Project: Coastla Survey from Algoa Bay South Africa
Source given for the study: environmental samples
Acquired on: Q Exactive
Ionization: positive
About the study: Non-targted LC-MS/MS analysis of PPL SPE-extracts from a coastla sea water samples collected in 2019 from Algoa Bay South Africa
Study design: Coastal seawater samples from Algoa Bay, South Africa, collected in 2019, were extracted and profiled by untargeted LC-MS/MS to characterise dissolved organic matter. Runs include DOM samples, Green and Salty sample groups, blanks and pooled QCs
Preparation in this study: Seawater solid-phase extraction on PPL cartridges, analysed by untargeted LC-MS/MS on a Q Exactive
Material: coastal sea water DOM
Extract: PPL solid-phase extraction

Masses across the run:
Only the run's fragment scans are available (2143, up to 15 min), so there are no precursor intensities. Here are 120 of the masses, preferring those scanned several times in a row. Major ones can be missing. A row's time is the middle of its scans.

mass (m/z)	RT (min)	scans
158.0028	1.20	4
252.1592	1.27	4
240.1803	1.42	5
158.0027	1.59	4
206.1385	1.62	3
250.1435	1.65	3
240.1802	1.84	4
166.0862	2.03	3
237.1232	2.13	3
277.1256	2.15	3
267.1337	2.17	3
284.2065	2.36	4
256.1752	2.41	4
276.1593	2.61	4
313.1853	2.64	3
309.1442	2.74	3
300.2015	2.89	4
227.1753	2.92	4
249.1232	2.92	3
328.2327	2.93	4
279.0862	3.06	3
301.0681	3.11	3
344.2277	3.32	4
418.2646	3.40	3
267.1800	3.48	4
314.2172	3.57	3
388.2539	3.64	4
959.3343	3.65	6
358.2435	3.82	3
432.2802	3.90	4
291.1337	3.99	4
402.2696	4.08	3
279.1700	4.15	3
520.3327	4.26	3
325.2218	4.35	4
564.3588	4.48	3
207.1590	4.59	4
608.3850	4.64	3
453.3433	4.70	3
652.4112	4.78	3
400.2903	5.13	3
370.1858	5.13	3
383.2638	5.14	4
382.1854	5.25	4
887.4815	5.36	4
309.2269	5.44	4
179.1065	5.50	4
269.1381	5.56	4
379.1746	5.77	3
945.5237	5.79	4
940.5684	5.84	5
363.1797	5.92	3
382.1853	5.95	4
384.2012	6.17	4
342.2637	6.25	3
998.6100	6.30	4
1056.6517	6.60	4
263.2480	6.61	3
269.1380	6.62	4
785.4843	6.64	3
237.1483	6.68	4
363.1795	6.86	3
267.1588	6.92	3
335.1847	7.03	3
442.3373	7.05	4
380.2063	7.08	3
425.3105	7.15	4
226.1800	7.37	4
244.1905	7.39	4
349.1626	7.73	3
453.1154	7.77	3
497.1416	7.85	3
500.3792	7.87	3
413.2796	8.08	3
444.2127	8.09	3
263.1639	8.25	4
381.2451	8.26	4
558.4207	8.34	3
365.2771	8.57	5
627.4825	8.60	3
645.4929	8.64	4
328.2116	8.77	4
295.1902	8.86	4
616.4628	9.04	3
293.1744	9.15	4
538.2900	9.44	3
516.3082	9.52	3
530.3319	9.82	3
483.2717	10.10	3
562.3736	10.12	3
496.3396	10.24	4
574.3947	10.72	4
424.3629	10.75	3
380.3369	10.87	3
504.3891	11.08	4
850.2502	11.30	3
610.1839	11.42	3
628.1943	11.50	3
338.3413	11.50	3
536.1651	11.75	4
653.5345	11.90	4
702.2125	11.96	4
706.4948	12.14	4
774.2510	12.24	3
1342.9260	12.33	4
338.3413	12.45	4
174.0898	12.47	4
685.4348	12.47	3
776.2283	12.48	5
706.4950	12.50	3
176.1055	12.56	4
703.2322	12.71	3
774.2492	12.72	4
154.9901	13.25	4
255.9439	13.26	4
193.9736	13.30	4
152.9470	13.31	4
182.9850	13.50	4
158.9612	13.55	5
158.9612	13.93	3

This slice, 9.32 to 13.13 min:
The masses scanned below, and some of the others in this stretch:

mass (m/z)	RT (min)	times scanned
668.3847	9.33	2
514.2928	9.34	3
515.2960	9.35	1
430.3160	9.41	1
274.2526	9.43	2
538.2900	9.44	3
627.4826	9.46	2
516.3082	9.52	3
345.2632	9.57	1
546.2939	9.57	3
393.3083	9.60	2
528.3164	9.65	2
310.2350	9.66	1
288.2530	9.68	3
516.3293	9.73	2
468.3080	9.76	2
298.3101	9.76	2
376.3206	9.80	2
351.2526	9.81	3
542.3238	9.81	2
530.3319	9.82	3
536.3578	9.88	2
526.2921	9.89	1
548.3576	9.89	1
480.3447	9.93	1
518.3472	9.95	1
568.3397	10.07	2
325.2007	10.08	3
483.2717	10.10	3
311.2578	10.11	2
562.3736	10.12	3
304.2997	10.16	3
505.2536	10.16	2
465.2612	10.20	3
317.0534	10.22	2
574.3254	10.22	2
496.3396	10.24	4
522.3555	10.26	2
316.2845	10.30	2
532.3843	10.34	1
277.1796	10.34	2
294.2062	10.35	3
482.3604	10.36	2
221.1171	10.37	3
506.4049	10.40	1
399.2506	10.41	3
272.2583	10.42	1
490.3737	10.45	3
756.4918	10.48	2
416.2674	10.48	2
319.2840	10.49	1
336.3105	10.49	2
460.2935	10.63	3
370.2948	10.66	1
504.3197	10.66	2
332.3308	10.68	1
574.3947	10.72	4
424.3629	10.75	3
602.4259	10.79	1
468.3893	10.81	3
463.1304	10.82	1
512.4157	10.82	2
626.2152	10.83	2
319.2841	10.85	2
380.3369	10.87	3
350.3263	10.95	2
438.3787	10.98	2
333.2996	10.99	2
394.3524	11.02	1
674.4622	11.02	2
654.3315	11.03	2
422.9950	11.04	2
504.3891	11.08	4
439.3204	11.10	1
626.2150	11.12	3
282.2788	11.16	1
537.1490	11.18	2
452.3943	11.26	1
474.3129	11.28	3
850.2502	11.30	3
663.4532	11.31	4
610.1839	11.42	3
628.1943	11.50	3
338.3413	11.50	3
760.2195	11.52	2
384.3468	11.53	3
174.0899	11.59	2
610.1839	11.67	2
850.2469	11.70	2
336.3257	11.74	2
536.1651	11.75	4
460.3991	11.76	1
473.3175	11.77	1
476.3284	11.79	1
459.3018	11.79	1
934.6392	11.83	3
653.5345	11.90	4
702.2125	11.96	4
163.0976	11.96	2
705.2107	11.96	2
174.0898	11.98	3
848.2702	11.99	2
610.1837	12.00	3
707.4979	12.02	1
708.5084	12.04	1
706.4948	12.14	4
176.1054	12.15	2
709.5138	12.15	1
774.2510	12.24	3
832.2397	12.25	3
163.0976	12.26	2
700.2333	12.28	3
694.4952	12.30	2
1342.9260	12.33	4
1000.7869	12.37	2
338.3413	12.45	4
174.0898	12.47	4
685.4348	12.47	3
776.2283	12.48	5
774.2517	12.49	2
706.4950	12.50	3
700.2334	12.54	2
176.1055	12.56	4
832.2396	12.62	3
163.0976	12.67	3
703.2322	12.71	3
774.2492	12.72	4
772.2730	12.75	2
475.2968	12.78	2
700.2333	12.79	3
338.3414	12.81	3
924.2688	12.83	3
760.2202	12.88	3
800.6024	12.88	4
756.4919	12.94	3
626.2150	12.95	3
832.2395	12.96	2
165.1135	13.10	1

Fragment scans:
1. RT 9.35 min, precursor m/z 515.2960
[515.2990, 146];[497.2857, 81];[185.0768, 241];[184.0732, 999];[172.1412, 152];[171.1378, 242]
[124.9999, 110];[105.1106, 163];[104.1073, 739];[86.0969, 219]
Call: A weak lead: LPC 18:5, C26H44NO7P, [M+H]+. What was isolated is the M+1 isotope of that ion.

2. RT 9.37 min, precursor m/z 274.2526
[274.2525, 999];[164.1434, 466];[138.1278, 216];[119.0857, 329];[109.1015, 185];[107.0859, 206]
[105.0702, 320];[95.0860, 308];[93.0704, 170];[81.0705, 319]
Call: Ion C19H32N+, likely [M+H]+ of C19H31N; structure open.
Peak assignments: 81.0705 = C6H9+ | 93.0704 = C7H9+ | 95.0860 = C7H11+ | 105.0702 = C8H9+ | 107.0859 = C8H11+ | 109.1015 = C8H13+ | 119.0857 = C9H11+ | 138.1278 = C9H16N+ | 164.1434 = C11H18N+ | 274.2525 = C19H32N+ precursor

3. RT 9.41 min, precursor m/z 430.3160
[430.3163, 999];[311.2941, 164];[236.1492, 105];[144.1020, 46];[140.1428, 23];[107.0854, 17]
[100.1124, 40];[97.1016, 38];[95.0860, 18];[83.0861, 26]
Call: [M+H]+ of LDGTS 13:1, C23H43NO6 (rule-based lipid annotation).
Peak assignments: 83.0861 = C6H11+ | 95.0860 = C7H11+ | 97.1016 = C7H13+ | 100.1124 = C6H14N+ | 107.0854 = C8H11+ | 140.1428 = C9H18N+ | 144.1020 = C7H14NO2+ | 236.1492 = C10H22NO5+ | 311.2941 = C20H39O2+ | 430.3163 = C23H44NO6+ precursor

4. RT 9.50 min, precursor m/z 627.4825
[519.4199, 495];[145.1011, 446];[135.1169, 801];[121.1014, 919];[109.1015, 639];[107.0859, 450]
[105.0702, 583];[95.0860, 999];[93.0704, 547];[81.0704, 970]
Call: Candidate ion formulas, none certain: C36H67O8+ 0.77. Top candidate: [M+H]+ of C36H66O8. If C36H67O8+: assigned product ions: 145.1011 C11H13+, 135.1169 C10H15+, 121.1014 C9H13+, 109.1015 C8H13+, 107.0859 C8H11+, 105.0702 C8H9+, 95.0860 C7H11+, 93.0704 C7H9+, 81.0704 C6H9+.

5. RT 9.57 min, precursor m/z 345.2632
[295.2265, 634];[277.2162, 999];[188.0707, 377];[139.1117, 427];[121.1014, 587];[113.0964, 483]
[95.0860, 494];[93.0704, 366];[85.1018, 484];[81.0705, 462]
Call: A weak lead: FA 18:1;O3 methyl ester, C19H36O5, [M+H]+.
Peak assignments: 81.0705 = C6H9+ | 85.1018 = C6H13+ | 93.0704 = C7H9+ | 95.0860 = C7H11+ | 113.0964 = C7H13O+ | 121.1014 = C9H13+ | 139.1117 = C9H15O+ | 277.2162 = C18H29O2+ | 295.2265 = C18H31O3+

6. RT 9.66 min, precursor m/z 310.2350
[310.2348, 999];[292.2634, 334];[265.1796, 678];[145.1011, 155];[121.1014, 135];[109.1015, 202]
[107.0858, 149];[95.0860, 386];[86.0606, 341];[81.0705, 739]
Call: [M+Na]+ of C16H33NO3; a weak lead is Lauryl diethanolamide, CCCCCCCCCCCC(=O)N(CCO)CCO or something close to it. Another ion of the same compound would help confirm this.
Peak assignments: 81.0705 = C6H9+ | 86.0606 = C4H8NO+ | 95.0860 = C7H11+ | 107.0858 = C8H11+ | 109.1015 = C8H13+ | 121.1014 = C9H13+ | 145.1011 = C11H13+ | 310.2348 = C16H33NNaO3+ precursor

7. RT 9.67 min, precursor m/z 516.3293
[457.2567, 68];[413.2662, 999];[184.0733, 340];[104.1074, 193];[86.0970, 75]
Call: Candidate ion formulas, none certain: C23H51NO9P+ 0.45; C28H47NNaO6+ 0.20. Fragments with one fitting formula: 104.1074 C5H14NO+, 86.0970 C5H12N+.

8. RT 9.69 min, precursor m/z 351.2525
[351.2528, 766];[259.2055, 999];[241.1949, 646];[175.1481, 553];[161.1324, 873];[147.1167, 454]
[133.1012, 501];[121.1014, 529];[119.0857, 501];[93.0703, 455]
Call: Ion formula C21H35O4+; adduct and structure open.
Peak assignments: 93.0703 = C7H9+ | 119.0857 = C9H11+ | 121.1014 = C9H13+ | 133.1012 = C10H13+ | 147.1167 = C11H15+ | 161.1324 = C12H17+ | 175.1481 = C13H19+ | 241.1949 = C18H25+ | 259.2055 = C18H27O+ loss of C3H8O3 | 351.2528 = C21H35O4+ precursor

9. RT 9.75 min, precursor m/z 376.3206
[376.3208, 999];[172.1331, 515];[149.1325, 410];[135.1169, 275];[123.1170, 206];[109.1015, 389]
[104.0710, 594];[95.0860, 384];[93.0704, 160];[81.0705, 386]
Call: Ion C24H42NO2+, likely [M+H]+ of C24H41NO2; structure open.
Peak assignments: 81.0705 = C6H9+ | 93.0704 = C7H9+ | 95.0860 = C7H11+ | 104.0710 = C4H10NO2+ | 109.1015 = C8H13+ | 123.1170 = C9H15+ | 135.1169 = C10H15+ | 149.1325 = C11H17+ | 172.1331 = C9H18NO2+ | 376.3208 = C24H42NO2+ precursor

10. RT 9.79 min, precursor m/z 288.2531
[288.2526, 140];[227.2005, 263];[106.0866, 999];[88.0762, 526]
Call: Elutes with scan 6, and together they fit one molecule, C16H33NO3, as [M+Na]+ there and [M+H]+ here. [M+H]+ of C16H33NO3: Lauryl diethanolamide, CCCCCCCCCCCC(=O)N(CCO)CCO, or an isomer much like it. Class: Fatty Acyls.
Chance of each structure for C16H33NO3 [M+H]+: Lauryl diethanolamide, CCCCCCCCCCCC(=O)N(CCO)CCO, p=16% | not listed, p=84%
Peak assignments: 88.0762 = C4H10NO+ | 106.0866 = C4H12NO2+ | 227.2005 = C14H27O2+ loss of C2H7NO | 288.2526 = C16H34NO3+ precursor

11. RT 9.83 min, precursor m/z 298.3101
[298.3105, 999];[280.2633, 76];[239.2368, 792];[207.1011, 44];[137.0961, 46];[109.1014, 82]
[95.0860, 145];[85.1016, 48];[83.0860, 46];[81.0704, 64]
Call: Ion formula C19H40NO+; adduct and structure open.
Chance of each structure for C19H40NO [M]+: trimethyl(5-oxohexadecyl)azanium, CCCCCCCCCCCC(=O)CCCC[N+](C)(C)C, p=50% | not listed, p=50%
Peak assignments: 81.0704 = C6H9+ | 83.0860 = C6H11+ | 85.1016 = C6H13+ | 95.0860 = C7H11+ | 109.1014 = C8H13+ | 239.2368 = C16H31O+ loss of C3H9N | 298.3105 = C19H40NO+ precursor

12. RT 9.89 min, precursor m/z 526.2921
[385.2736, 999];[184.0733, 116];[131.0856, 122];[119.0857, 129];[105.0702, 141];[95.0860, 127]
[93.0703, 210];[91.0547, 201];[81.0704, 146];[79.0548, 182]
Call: Ion formula C27H45NO7P+; adduct and structure open. Class: Glycerophospholipids.
Peak assignments: 79.0548 = C6H7+ | 81.0704 = C6H9+ | 91.0547 = C7H7+ | 93.0703 = C7H9+ | 95.0860 = C7H11+ | 105.0702 = C8H9+ | 119.0857 = C9H11+ | 131.0856 = C10H11+ | 184.0733 = C5H15NO4P+ | 385.2736 = C25H37O3+

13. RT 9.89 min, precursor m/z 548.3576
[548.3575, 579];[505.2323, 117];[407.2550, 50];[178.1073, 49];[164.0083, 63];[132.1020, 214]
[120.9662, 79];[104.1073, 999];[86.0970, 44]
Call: Fragments with one fitting formula: 132.1020 C6H14NO2+, 104.1073 C5H14NO+.

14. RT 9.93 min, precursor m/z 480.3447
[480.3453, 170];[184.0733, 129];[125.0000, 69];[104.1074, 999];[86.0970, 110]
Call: Ion formula C24H51NO6P+; adduct and structure open. Class: Glycerophospholipids.
Peak assignments: 86.0970 = C5H12N+ | 104.1074 = C5H14NO+ | 125.0000 = C2H6O4P+ | 184.0733 = C5H15NO4P+ | 480.3453 = C24H51NO6P+ precursor

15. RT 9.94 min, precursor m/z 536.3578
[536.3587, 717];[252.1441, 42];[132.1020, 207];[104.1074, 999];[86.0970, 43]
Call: *OCC(O)COC(OCC[N+](C)(C)C)C(=O)O with * = one 20:5 acyl chain, C30H49NO7, [M+H]+ (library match). The chain is known only by its carbons and double bonds.
Peak assignments: 104.1074 = C5H14NO+ | 132.1020 = C6H14NO2+ | 252.1441 = C10H22NO6+ | 536.3587 = C30H50NO7+ precursor

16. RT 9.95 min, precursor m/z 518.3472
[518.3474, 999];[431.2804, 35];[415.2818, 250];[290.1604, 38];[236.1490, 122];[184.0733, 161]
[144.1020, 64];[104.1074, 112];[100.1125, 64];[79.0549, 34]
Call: lyso-DGTS or lyso-DGTA betaine lipid; LDGTS 20:6; C30H47NO6; [M+H]+. Double-bond position and branching are not determined.
Peak assignments: 79.0549 = C6H7+ | 100.1125 = C6H14N+ | 144.1020 = C7H14NO2+ | 236.1490 = C10H22NO5+ | 290.1604 = C13H24NO6+ | 431.2804 = C26H39O5+ loss of C4H9NO | 518.3474 = C30H48NO6+ precursor

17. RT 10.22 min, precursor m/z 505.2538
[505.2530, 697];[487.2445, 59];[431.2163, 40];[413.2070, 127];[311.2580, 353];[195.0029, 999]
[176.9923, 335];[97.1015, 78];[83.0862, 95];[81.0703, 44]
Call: [M+Na]+ of LPG 16:1, C22H43O9P.
Peak assignments: 81.0703 = C6H9+ | 83.0862 = C6H11+ | 97.1015 = C7H13+ | 176.9923 = C3H7NaO5P+ | 195.0029 = C3H9NaO6P+ | 311.2580 = C19H35O3+ | 413.2070 = C19H35NaO6P+ loss of C3H8O3 | 487.2445 = C22H41NaO8P+ loss of H2O | 505.2530 = C22H43NaO9P+ precursor

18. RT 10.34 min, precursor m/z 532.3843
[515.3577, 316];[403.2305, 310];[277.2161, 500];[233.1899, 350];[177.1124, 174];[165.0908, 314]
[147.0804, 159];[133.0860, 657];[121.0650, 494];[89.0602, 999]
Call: Ion formula C28H54NO8+; adduct and structure open. Class: Benzene and substituted derivatives.
Peak assignments: 121.0650 = C8H9O+ | 147.0804 = C10H11O+ | 165.0908 = C10H13O2+ | 233.1899 = C16H25O+ | 277.2161 = C18H29O2+ | 515.3577 = C28H51O8+ loss of NH3

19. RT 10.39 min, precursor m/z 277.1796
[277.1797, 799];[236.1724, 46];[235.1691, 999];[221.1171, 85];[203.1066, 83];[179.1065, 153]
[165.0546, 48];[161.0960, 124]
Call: Ion formula C17H25O3+; adduct and structure open.
Peak assignments: 161.0960 = C11H13O+ | 165.0546 = C9H9O3+ | 179.1065 = C11H15O2+ loss of C6H10O | 203.1066 = C13H15O2+ loss of C4H10O | 221.1171 = C13H17O3+ loss of C4H8 | 235.1691 = C15H23O2+ loss of C2H2O | 277.1797 = C17H25O3+ precursor

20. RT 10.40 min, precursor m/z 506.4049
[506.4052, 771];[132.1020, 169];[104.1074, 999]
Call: Precursor ion composition C27H56NO7+; no structure assigned.

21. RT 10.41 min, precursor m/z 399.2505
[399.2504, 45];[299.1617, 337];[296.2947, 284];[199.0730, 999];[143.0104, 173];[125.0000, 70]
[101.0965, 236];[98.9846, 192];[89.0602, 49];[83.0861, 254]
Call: C18H39O7P, [M+H]+: Tri(butoxyethyl)phosphate or an isomer (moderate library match). CCCCOCCOP(=O)(OCCOCCCC)OCCOCCCC.
Peak assignments: 83.0861 = C6H11+ | 98.9846 = H4O4P+ | 101.0965 = C6H13O+ | 125.0000 = C2H6O4P+ | 143.0104 = C2H8O5P+ | 199.0730 = C6H16O5P+ | 299.1617 = C12H28O6P+ | 399.2504 = C18H40O7P+ precursor

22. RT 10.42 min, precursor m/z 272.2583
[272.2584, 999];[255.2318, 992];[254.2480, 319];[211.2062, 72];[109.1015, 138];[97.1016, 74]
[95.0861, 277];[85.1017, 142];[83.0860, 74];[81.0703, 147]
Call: [M+H]+ of C16H33NO2. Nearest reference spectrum Myristoyl Ethanolamide, C(C)CCCCCCCCCCCC(=O)NCCO; the fit is partial, so an isomer is as likely. Branching and double-bond position are not determined by this spectrum. Compound class: Organic nitrogen compounds / Organonitrogen compounds.
Peak assignments: 81.0703 = C6H9+ | 83.0860 = C6H11+ | 85.1017 = C6H13+ | 95.0861 = C7H11+ | 97.1016 = C7H13+ | 109.1015 = C8H13+ | 211.2062 = C14H27O+ loss of C2H7NO | 254.2480 = C16H32NO+ loss of H2O | 255.2318 = C16H31O2+ loss of NH3 | 272.2584 = C16H34NO2+ precursor

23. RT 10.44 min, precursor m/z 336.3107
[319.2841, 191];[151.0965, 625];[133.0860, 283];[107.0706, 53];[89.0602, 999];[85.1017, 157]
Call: Likely Triethylene Glycol Monododecyl Ether, CCCCCCCCCCCCOCCOCCOCCO or a close isomer (C18H38O4, [M+NH4]+). Class: Organooxygen compounds.
Peak assignments: 85.1017 = C6H13+ | 107.0706 = C4H11O3+ | 151.0965 = C6H15O4+ | 319.2841 = C18H39O4+ loss of NH3

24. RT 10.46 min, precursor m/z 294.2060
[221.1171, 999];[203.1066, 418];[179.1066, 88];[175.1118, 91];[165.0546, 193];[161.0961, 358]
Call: Ion formula C17H28NO3+; adduct and structure open. Class: Benzene and substituted derivatives.
Peak assignments: 161.0961 = C11H13O+ | 165.0546 = C9H9O3+ | 175.1118 = C12H15O+ | 179.1066 = C11H15O2+ | 221.1171 = C13H17O3+ loss of C4H11N

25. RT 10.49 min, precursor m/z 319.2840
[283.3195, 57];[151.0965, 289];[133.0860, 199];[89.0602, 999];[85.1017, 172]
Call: Elutes with scan 23, and the two masses fit one molecule, C18H38O4, as [M+NH4]+ there and [M+H]+ here. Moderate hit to Triethylene Glycol Monododecyl Ether, O(CCCCCCCCCCCC)CCOCCOCCO; C18H38O4 as [M+H]+. The formula is firmer than the structure. Branching and double-bond position are not determined by this spectrum.
Peak assignments: 85.1017 = C6H13+ | 151.0965 = C6H15O4+

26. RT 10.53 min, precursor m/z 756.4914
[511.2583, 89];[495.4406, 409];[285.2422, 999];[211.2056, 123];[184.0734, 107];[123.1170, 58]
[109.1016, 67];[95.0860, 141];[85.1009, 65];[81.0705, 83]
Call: Level 3: SQDG 14:0_14:0 | C37H70O12S | [M+NH4]+. The spectrum gives chain length, not branching or attachment site.
Peak assignments: 81.0705 = C6H9+ | 85.1009 = C6H13+ | 95.0860 = C7H11+ | 109.1016 = C8H13+ | 123.1170 = C9H15+ | 211.2056 = C14H27O+ | 285.2422 = C17H33O3+ | 495.4406 = C31H59O4+ | 511.2583 = C23H43O10S+

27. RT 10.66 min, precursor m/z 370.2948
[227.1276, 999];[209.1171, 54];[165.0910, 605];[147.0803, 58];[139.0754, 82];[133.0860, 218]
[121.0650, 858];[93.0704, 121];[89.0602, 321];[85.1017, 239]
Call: Ion C21H40NO4+, likely [M+NH4]+ of C21H36O4; structure open.
Chance of each structure for C21H36O4 [M+NH4]+: CCCCCCC(C)(C)c1ccc(OCCOCCOCCO)cc1, p=29% | not listed, p=71%
Peak assignments: 85.1017 = C6H13+ | 93.0704 = C7H9+ | 121.0650 = C8H9O+ | 139.0754 = C8H11O2+ | 147.0803 = C10H11O+ | 165.0910 = C10H13O2+ | 227.1276 = C12H19O4+

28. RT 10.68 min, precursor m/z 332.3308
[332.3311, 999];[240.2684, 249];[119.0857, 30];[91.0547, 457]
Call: [M]+ of C23H42N: Benzyl-dimethyl-tetradecylammonium, CCCCCCCCCCCCCC[N+](C)(C)Cc1ccccc1, or an isomer much like it. Class: Benzene and substituted derivatives.
Peak assignments: 91.0547 = C7H7+ | 119.0857 = C9H11+ | 240.2684 = C16H34N+ loss of C7H8 | 332.3311 = C23H42N+ precursor

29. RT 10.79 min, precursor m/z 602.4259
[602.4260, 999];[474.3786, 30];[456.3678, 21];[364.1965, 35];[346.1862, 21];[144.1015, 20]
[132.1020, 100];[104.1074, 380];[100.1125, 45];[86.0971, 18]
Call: Formula only (level 4): C32H59NO9, [M+H]+.
Peak assignments: 86.0971 = C5H12N+ | 100.1125 = C6H14N+ | 104.1074 = C5H14NO+ | 132.1020 = C6H14NO2+ | 144.1015 = C7H14NO2+ | 346.1862 = C16H28NO7+ | 364.1965 = C16H30NO8+ | 474.3786 = C26H52NO6+ | 602.4260 = C32H60NO9+ precursor

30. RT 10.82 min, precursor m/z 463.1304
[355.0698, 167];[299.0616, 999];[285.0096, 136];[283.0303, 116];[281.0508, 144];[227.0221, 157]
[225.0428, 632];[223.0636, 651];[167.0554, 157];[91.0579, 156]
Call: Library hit: CC1CN(c2ccc(OC(F)(F)F)cc2)CC(C)N1S(=O)(=O)c1cccc2c1CC(C(=O)O)C2; C23H25F3N2O5S; [M+H-2H2O]+. A positional isomer or stereoisomer could give the same spectrum.
Peak assignments: 91.0579 = C4H11S+ | 281.0508 = C16H11NO2S+• | 283.0303 = C15H9NO3S+• | 299.0616 = C16H13NO3S+• | 355.0698 = C19H10F3N2O2+

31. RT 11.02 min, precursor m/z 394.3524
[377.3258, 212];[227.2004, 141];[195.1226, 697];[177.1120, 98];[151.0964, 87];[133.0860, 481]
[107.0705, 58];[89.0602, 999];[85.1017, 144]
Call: Ion C21H48NO5+, likely [M+NH4]+ of C21H44O5; structure open.
Chance of each structure for C21H44O5 [M+NH4]+: 2-[2-[2-(2-tridecoxyethoxy)ethoxy]ethoxy]ethanol, CCCCCCCCCCCCCOCCOCCOCCOCCO, p=13% | 2-[2-[2-(2-tridecan-7-yloxyethoxy)ethoxy]ethoxy]ethanol, CCCCCCC(CCCCCC)OCCOCCOCCOCCO, p=6% | CCCCCCCCCCCC(C)OCCOCCOCCOCCO (in silico), p=4% | not listed, p=77%
Peak assignments: 85.1017 = C6H13+ | 107.0705 = C4H11O3+ | 151.0964 = C6H15O4+ | 195.1226 = C8H19O5+ | 377.3258 = C21H45O5+ loss of NH3

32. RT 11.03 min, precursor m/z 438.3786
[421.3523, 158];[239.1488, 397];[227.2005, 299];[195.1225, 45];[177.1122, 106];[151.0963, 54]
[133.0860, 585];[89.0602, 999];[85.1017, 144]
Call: Ion C23H52NO6+, likely [M+NH4]+ of C23H48O6; structure open. Class: Organooxygen compounds.
Chance of each structure for C23H48O6 [M+NH4]+: 2-[2-[2-[2-(2-tridecoxyethoxy)ethoxy]ethoxy]ethoxy]ethanol, CCCCCCCCCCCCCOCCOCCOCCOCCOCCO, p=45% | not listed, p=55%
Peak assignments: 85.1017 = C6H13+ | 151.0963 = C6H15O4+ | 195.1225 = C8H19O5+ | 227.2005 = C14H27O2+ | 239.1488 = C10H23O6+ | 421.3523 = C23H49O6+ loss of NH3

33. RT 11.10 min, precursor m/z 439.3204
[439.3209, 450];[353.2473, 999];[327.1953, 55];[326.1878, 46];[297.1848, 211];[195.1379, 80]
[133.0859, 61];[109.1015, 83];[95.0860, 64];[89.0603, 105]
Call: Ion formula C29H43O3+; adduct and structure open.
Peak assignments: 95.0860 = C7H11+ | 109.1015 = C8H13+ | 195.1379 = C12H19O2+ | 297.1848 = C20H25O2+ | 327.1953 = C21H27O3+ | 353.2473 = C24H33O2+ loss of C5H10O | 439.3209 = C29H43O3+ precursor

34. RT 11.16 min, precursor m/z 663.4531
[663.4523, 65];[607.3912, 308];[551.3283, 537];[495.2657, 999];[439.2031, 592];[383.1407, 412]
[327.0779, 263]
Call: Tris(2,4-di-tert-butylphenyl)phosphate, C42H63O4P, [M+H]+, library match (level 2). SMILES c1(C(C)(C)C)ccc(OP(=O)(Oc2ccc(C(C)(C)C)cc2C(C)(C)C)Oc2ccc(C(C)(C)C)cc2C(C)(C)C)c(C(C)(C)C)c1.
Peak assignments: 383.1407 = C22H24O4P+ | 439.2031 = C26H32O4P+ | 495.2657 = C30H40O4P+ | 551.3283 = C34H48O4P+ | 607.3912 = C38H56O4P+ loss of C4H8 | 663.4523 = C42H64O4P+ precursor

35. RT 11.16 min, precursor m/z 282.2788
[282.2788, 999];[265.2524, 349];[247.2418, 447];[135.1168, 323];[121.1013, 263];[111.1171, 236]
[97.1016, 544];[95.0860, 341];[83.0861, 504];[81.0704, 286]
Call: Ion formula C18H36NO+; adduct and structure open. Class: Fatty Acyls. May be an in-source fragment.
Peak assignments: 81.0704 = C6H9+ | 83.0861 = C6H11+ | 95.0860 = C7H11+ | 97.1016 = C7H13+ | 111.1171 = C8H15+ | 121.1013 = C9H13+ | 135.1168 = C10H15+ | 247.2418 = C18H31+ loss of H2O + NH3 | 265.2524 = C18H33O+ loss of NH3 | 282.2788 = C18H36NO+ precursor

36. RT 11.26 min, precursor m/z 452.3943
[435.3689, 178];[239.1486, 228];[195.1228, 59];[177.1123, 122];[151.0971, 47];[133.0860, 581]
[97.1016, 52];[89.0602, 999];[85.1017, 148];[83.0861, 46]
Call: Ion C24H54NO6+, likely [M+NH4]+ of C24H50O6; structure open. Class: Organooxygen compounds.
Chance of each structure for C24H50O6 [M+NH4]+: CCCCCCCCCCCCCCOCCOCCOCCOCCOCCO, p=54% | not listed, p=46%
Peak assignments: 83.0861 = C6H11+ | 85.1017 = C6H13+ | 97.1016 = C7H13+ | 151.0971 = C6H15O4+ | 195.1228 = C8H19O5+ | 239.1486 = C10H23O6+ | 435.3689 = C24H51O6+ loss of NH3

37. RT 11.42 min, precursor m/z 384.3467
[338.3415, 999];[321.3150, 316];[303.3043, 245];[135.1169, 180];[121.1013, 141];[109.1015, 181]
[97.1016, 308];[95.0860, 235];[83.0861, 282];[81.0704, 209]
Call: Ion C23H46NO3+, likely [M+H]+ of C23H45NO3; structure open.
Chance of each structure for C23H45NO3 [M+H]+: 23-amino-23-oxotricosanoic acid, NC(=O)CCCCCCCCCCCCCCCCCCCCCC(=O)O, p=14% | not listed, p=86%
Peak assignments: 81.0704 = C6H9+ | 83.0861 = C6H11+ | 95.0860 = C7H11+ | 97.1016 = C7H13+ | 109.1015 = C8H13+ | 121.1013 = C9H13+ | 135.1169 = C10H15+ | 321.3150 = C22H41O+ loss of CH5NO2 | 338.3415 = C22H44NO+ loss of CH2O2

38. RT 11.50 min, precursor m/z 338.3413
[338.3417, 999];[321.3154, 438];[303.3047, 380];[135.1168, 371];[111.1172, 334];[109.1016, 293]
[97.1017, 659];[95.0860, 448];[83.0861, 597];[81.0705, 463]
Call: Ion formula C22H44NO+; adduct and structure open.
Peak assignments: 81.0705 = C6H9+ | 83.0861 = C6H11+ | 95.0860 = C7H11+ | 97.1017 = C7H13+ | 109.1016 = C8H13+ | 111.1172 = C8H15+ | 135.1168 = C10H15+ | 303.3047 = C22H39+ loss of H2O + NH3 | 321.3154 = C22H41O+ loss of NH3 | 338.3417 = C22H44NO+ precursor

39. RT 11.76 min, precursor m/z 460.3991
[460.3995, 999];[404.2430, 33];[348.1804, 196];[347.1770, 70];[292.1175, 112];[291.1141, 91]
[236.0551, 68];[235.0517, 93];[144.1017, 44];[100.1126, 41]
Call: Fragments with one fitting formula: 100.1126 C6H14N+.

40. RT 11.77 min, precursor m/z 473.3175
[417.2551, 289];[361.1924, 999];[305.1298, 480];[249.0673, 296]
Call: Ion C29H46O3P+, likely [M+H]+ of C29H45O3P; structure open.
Chance of each structure for C29H45O3P [M+H]+: CC(C)(C)c1ccc(OP(C)(=O)Oc2ccc(C(C)(C)C)cc2C(C)(C)C)c(C(C)(C)C)c1, p=25% | bis(2,4-ditert-butylphenyl) methyl phosphite, COP(Oc1ccc(C(C)(C)C)cc1C(C)(C)C)Oc1ccc(C(C)(C)C)cc1C(C)(C)C, p=14% | Cc1cc(C(C)(C)C)c(OP(O)Oc2ccc(C(C)(C)C)cc2C(C)(C)C)c(C(C)(C)C)c1, p=11% | not listed, p=50%
Peak assignments: 249.0673 = C13H14O3P+ | 305.1298 = C17H22O3P+ | 361.1924 = C21H30O3P+ | 417.2551 = C25H38O3P+ loss of C4H8

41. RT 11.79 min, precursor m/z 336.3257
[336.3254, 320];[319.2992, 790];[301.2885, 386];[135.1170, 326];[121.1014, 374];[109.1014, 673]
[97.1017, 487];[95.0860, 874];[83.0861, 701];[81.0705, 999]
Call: Ion C22H42NO+, likely [M+H]+ of C22H41NO; structure open.
Peak assignments: 81.0705 = C6H9+ | 83.0861 = C6H11+ | 95.0860 = C7H11+ | 97.1017 = C7H13+ | 109.1014 = C8H13+ | 121.1014 = C9H13+ | 135.1170 = C10H15+ | 319.2992 = C22H39O+ loss of NH3 | 336.3254 = C22H42NO+ precursor

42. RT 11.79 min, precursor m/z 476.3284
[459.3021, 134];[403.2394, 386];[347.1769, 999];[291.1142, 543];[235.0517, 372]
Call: [M+NH4]+ of C28H43O3P; best candidate, uncertain: bis(2,4-ditert-butylphenyl) hydrogen phosphite, CC(C)(C)c1ccc(OP(O)Oc2ccc(C(C)(C)C)cc2C(C)(C)C)c(C(C)(C)C)c1. Class: Benzene and substituted derivatives.
Chance of each structure for C28H43O3P [M+NH4]+: bis(2,4-ditert-butylphenyl) hydrogen phosphite, CC(C)(C)c1ccc(OP(O)Oc2ccc(C(C)(C)C)cc2C(C)(C)C)c(C(C)(C)C)c1, p=57% | not listed, p=43%
Peak assignments: 235.0517 = C12H12O3P+ | 291.1142 = C16H20O3P+ | 347.1769 = C20H28O3P+ | 403.2394 = C24H36O3P+ loss of C4H11N | 459.3021 = C28H44O3P+ loss of NH3

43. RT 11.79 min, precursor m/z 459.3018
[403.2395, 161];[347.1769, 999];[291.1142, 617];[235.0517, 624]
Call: Appears at about the same time as scan 42, and the two masses fit one molecule, C28H43O3P, as [M+NH4]+ there and [M+H]+ here. So this ion is probably C28H44O3P+.
Chance of each structure for C28H43O3P [M+H]+: bis(2,4-ditert-butylphenyl) hydrogen phosphite, CC(C)(C)c1ccc(OP(O)Oc2ccc(C(C)(C)C)cc2C(C)(C)C)c(C(C)(C)C)c1, p=49% | bis(3,5-ditert-butylphenyl) hydrogen phosphite, CC(C)(C)c1cc(OP(O)Oc2cc(C(C)(C)C)cc(C(C)(C)C)c2)cc(C(C)(C)C)c1, p=3% | bis(3,4-ditert-butylphenyl) hydrogen phosphite, CC(C)(C)c1ccc(OP(O)Oc2ccc(C(C)(C)C)c(C(C)(C)C)c2)cc1C(C)(C)C, p=3% | not listed, p=45%
Peak assignments: 235.0517 = C12H12O3P+ | 291.1142 = C16H20O3P+ | 347.1769 = C20H28O3P+ | 403.2395 = C24H36O3P+ loss of C4H8

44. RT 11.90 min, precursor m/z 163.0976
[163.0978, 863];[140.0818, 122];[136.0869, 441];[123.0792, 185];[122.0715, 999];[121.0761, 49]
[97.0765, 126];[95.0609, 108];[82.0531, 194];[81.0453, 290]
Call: Ion formula C8H11N4+; adduct and structure open.
Peak assignments: 81.0453 = C4H5N2+ loss of C4H6N2 | 95.0609 = C5H7N2+ loss of C3H4N2 | 97.0765 = C5H9N2+ loss of C3H2N2 | 121.0761 = C7H9N2+ loss of CH2N2 | 122.0715 = C6H8N3+ loss of C2H3N | 123.0792 = C6H9N3+• | 136.0869 = C7H10N3+ loss of HCN | 163.0978 = C8H11N4+ precursor

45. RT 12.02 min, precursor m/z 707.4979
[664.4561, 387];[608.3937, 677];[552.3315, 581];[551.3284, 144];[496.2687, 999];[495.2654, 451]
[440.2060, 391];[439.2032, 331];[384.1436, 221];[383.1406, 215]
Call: Candidate ion formulas, none certain: C36H72N2O9P+ 0.08.

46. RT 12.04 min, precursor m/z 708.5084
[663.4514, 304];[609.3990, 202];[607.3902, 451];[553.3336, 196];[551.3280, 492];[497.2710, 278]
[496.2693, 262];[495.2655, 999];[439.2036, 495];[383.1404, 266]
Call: Mass differences fit C2H7N to 663.4514.

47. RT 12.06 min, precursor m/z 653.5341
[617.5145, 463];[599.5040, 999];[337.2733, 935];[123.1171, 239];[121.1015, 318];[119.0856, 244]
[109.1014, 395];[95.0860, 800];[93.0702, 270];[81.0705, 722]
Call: Best ion formula, uncertain: C39H73O7+.
Peak assignments: 81.0705 = C6H9+ | 93.0702 = C7H9+ | 95.0860 = C7H11+ | 109.1014 = C8H13+ | 119.0856 = C9H11+ | 121.1015 = C9H13+ | 123.1171 = C9H15+ | 599.5040 = C39H67O4+ loss of 3 H2O | 617.5145 = C39H69O5+ loss of 2 H2O

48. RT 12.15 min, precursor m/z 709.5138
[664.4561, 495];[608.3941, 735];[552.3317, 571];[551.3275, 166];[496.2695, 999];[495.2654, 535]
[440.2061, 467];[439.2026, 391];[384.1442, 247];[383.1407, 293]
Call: No confident match or formula.

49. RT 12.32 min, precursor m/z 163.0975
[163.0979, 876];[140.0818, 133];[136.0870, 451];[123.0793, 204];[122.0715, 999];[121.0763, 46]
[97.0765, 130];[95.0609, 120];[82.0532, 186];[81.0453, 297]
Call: Ion formula C8H11N4+; adduct and structure open.
Peak assignments: 81.0453 = C4H5N2+ loss of C4H6N2 | 95.0609 = C5H7N2+ loss of C3H4N2 | 97.0765 = C5H9N2+ loss of C3H2N2 | 121.0763 = C7H9N2+ loss of CH2N2 | 122.0715 = C6H8N3+ loss of C2H3N | 123.0793 = C6H9N3+• | 136.0870 = C7H10N3+ loss of HCN | 163.0979 = C8H11N4+ precursor

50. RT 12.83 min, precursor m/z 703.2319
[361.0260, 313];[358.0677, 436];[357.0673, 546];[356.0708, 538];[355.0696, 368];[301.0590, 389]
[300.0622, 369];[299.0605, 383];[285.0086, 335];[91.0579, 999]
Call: Unknown.

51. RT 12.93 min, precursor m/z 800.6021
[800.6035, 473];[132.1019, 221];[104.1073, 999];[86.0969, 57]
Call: Best ion formula, uncertain: C48H82NO8+.
Peak assignments: 86.0969 = C5H12N+ | 104.1073 = C5H14NO+ | 132.1019 = C6H14NO2+ | 800.6035 = C48H82NO8+ precursor

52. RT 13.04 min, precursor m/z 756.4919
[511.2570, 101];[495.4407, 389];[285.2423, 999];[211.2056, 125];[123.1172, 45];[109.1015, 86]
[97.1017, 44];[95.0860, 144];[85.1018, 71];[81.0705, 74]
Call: Level 3: SQDG 14:0_14:0 | C37H70O12S | [M+NH4]+. Branching and the place of the chain on the backbone are not determined.
Peak assignments: 81.0705 = C6H9+ | 85.1018 = C6H13+ | 95.0860 = C7H11+ | 97.1017 = C7H13+ | 109.1015 = C8H13+ | 123.1172 = C9H15+ | 211.2056 = C14H27O+ | 285.2423 = C17H33O3+ | 495.4407 = C31H59O4+ | 511.2570 = C23H43O10S+

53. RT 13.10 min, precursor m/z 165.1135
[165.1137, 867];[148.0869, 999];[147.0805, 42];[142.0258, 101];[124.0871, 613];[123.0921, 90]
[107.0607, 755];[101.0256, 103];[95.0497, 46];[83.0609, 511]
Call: Ion formula C8H13N4+; adduct and structure open.
Peak assignments: 83.0609 = C4H7N2+ loss of C4H6N2 | 107.0607 = C6H7N2+ loss of C2H6N2 | 123.0921 = C7H11N2+ loss of CH2N2 | 124.0871 = C6H10N3+ loss of C2H3N | 148.0869 = C8H10N3+ loss of NH3 | 165.1137 = C8H13N4+ precursor

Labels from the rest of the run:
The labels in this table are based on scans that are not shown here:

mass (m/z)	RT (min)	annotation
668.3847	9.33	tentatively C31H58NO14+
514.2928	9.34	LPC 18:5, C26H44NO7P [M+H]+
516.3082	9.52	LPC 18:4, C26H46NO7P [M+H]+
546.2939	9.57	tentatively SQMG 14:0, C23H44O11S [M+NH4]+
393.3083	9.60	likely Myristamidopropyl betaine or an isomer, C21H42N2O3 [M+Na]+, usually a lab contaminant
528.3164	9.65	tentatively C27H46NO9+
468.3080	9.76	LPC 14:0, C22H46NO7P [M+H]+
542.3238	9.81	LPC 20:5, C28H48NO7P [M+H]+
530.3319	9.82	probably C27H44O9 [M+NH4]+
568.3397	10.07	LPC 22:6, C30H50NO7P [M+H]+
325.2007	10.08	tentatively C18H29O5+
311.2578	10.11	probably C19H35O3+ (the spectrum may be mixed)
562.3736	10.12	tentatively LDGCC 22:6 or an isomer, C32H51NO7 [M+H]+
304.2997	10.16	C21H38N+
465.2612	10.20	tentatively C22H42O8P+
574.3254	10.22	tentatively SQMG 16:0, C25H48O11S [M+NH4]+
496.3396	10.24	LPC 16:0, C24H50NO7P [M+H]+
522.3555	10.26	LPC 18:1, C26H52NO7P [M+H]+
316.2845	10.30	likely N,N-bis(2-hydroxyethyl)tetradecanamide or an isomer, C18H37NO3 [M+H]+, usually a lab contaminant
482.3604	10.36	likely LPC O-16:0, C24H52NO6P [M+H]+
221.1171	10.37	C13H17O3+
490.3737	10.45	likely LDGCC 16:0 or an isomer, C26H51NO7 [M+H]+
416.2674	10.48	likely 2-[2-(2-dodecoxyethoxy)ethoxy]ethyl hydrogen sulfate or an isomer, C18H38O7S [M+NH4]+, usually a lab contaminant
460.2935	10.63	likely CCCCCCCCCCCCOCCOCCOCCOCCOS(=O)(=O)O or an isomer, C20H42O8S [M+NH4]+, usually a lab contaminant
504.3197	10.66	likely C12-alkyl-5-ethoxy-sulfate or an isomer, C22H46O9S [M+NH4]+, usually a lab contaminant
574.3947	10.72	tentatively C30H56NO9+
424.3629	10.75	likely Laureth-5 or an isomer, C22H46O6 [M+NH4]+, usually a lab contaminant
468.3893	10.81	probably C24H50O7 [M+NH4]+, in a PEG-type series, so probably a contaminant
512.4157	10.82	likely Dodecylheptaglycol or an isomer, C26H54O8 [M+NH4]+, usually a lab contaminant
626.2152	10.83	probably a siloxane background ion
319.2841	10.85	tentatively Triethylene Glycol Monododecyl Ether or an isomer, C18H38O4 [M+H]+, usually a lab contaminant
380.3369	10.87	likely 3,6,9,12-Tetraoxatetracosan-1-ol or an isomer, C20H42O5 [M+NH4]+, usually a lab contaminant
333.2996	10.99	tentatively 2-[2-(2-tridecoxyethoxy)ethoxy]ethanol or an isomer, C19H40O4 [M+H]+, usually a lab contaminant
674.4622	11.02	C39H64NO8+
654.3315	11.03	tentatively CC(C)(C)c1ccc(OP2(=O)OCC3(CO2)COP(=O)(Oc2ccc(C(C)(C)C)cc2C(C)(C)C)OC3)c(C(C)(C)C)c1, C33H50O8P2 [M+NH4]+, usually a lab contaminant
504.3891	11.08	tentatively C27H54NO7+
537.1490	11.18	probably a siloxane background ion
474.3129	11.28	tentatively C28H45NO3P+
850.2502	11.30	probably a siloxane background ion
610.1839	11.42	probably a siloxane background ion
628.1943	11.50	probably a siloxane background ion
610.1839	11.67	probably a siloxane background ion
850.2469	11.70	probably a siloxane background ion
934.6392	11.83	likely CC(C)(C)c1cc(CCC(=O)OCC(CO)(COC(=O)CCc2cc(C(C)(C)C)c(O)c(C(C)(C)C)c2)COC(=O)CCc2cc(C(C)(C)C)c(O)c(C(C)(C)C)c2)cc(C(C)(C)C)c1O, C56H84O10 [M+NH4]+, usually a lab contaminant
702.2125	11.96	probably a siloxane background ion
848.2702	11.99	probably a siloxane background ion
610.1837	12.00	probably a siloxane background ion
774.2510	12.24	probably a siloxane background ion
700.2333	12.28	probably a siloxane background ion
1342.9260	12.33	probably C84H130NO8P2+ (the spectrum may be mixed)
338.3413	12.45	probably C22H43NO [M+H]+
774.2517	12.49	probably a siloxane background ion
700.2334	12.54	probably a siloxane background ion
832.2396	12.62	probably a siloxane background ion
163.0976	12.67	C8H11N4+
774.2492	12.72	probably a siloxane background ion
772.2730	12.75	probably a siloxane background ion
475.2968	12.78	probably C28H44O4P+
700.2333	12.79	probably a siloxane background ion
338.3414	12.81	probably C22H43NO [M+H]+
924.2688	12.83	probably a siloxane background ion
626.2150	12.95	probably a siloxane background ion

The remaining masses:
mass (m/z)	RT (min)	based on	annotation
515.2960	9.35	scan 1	perhaps an isotope peak of C26H45NO7P+
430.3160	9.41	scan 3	LDGTS 13:1, C23H43NO6 [M+H]+
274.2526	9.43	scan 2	probably C19H31N [M+H]+
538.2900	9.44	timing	probably [M+Na]+ of the molecule that gives 516.3082 (LPC 18:4)
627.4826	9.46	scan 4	unknown
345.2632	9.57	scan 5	tentatively FA 18:1;O3 methyl ester, C19H36O5 [M+H]+
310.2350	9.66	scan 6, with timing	probably [M+Na]+ of the molecule that gives 288.2530 (Lauryl diethanolamide or an isomer), usually a lab contaminant
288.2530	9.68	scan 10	Lauryl diethanolamide or an isomer, C16H33NO3 [M+H]+, usually a lab contaminant
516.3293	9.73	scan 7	unknown
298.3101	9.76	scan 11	C19H40NO+
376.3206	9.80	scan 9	probably C24H41NO2 [M+H]+
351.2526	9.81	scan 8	C21H35O4+
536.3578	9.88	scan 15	probably C30H49NO7 [M+H]+
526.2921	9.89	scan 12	C27H45NO7P+
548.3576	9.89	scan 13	unknown
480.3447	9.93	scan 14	C24H51NO6P+
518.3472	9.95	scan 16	LDGTS 20:6, C30H47NO6 [M+H]+
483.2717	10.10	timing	probably [M+H]+ of the molecule that gives 505.2536 (LPG 16:1)
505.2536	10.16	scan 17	LPG 16:1, C22H43O9P [M+Na]+
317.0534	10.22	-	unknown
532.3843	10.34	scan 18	C28H54NO8+
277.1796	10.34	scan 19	C17H25O3+
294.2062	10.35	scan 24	C17H28NO3+
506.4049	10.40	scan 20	C27H56NO7+
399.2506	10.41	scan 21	tentatively Tri(butoxyethyl)phosphate or an isomer, C18H39O7P [M+H]+, usually a lab contaminant
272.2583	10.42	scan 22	tentatively Myristoyl Ethanolamide or an isomer, C16H33NO2 [M+H]+
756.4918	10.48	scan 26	SQDG 14:0_14:0, C37H70O12S [M+NH4]+
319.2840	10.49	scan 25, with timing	probably [M+H]+ of the molecule that gives 336.3105 (likely Triethylene Glycol Monododecyl Ether or an isomer), usually a lab contaminant
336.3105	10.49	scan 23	likely Triethylene Glycol Monododecyl Ether or an isomer, C18H38O4 [M+NH4]+, usually a lab contaminant
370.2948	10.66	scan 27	probably C21H36O4 [M+NH4]+
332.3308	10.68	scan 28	Benzyl-dimethyl-tetradecylammonium or an isomer, C23H42N [M]+, usually a lab contaminant
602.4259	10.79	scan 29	probably C32H59NO9 [M+H]+
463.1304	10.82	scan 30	putatively CC1CN(c2ccc(OC(F)(F)F)cc2)CC(C)N1S(=O)(=O)c1cccc2c1CC(C(=O)O)C2, C23H25F3N2O5S [M+H-2H2O]+
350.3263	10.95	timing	probably [M+NH4]+ of the molecule that gives 333.2996 (tentatively 2-[2-(2-tridecoxyethoxy)ethoxy]ethanol or an isomer), usually a lab contaminant
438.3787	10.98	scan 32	probably C23H48O6 [M+NH4]+
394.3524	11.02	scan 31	probably C21H44O5 [M+NH4]+
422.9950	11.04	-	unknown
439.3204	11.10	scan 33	C29H43O3+
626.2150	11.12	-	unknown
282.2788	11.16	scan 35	C18H36NO+
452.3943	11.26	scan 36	probably C24H50O6 [M+NH4]+
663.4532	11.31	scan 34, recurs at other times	putatively Tris(2,4-di-tert-butylphenyl)phosphate, C42H63O4P [M+H]+, usually a lab contaminant (perhaps background, or a peak's tail)
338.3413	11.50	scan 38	C22H44NO+
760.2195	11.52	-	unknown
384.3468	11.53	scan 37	probably C23H45NO3 [M+H]+
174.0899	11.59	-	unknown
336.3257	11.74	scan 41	probably C22H41NO [M+H]+
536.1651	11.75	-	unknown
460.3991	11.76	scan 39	unknown
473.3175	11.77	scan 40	probably C29H45O3P [M+H]+
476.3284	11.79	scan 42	tentatively bis(2,4-ditert-butylphenyl) hydrogen phosphite, C28H43O3P [M+NH4]+, usually a lab contaminant
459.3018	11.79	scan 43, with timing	probably [M+H]+ of the molecule that gives 476.3284 (C28H43O3P), usually a lab contaminant
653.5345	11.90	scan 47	tentatively C39H73O7+
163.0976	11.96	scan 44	C8H11N4+
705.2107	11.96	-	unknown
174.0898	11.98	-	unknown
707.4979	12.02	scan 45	unknown
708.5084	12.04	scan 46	unknown
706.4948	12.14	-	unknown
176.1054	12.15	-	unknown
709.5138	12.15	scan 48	unknown
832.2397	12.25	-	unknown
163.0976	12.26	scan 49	C8H11N4+
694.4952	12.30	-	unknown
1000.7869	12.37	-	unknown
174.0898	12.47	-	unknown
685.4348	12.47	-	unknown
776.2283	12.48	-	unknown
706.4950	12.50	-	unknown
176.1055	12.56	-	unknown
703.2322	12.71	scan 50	unknown
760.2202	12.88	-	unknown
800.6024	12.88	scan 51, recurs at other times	tentatively C48H82NO8+ (perhaps background, or a peak's tail)
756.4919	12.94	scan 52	SQDG 14:0_14:0, C37H70O12S [M+NH4]+
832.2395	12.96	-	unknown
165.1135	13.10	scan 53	C8H13N4+

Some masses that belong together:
- At 9.52 min, 2 masses probably come from one molecule, LPC 18:4 (C26H46NO7P): 516.3082 [M+H]+ and 538.2900 [M+Na]+.
- At 9.68 min, 2 masses probably come from one molecule, Lauryl diethanolamide or an isomer (C16H33NO3), usually a lab contaminant: 288.2530 [M+H]+ and 310.2350 [M+Na]+.
- At 10.16 min, 2 masses probably come from one molecule, LPG 16:1 (C22H43O9P): 505.2536 [M+Na]+ and 483.2717 [M+H]+.
- At 10.49 min, 2 masses probably come from one molecule, likely Triethylene Glycol Monododecyl Ether or an isomer (C18H38O4), usually a lab contaminant: 336.3105 [M+NH4]+ and 319.2840 [M+H]+.
- At 10.99 min, 2 masses probably come from one molecule, tentatively 2-[2-(2-tridecoxyethoxy)ethoxy]ethanol or an isomer (C19H40O4), usually a lab contaminant: 333.2996 [M+H]+ and 350.3263 [M+NH4]+.
- At 11.79 min, 2 masses probably come from one molecule, tentatively bis(2,4-ditert-butylphenyl) hydrogen phosphite (C28H43O3P), usually a lab contaminant: 476.3284 [M+NH4]+ and 459.3018 [M+H]+.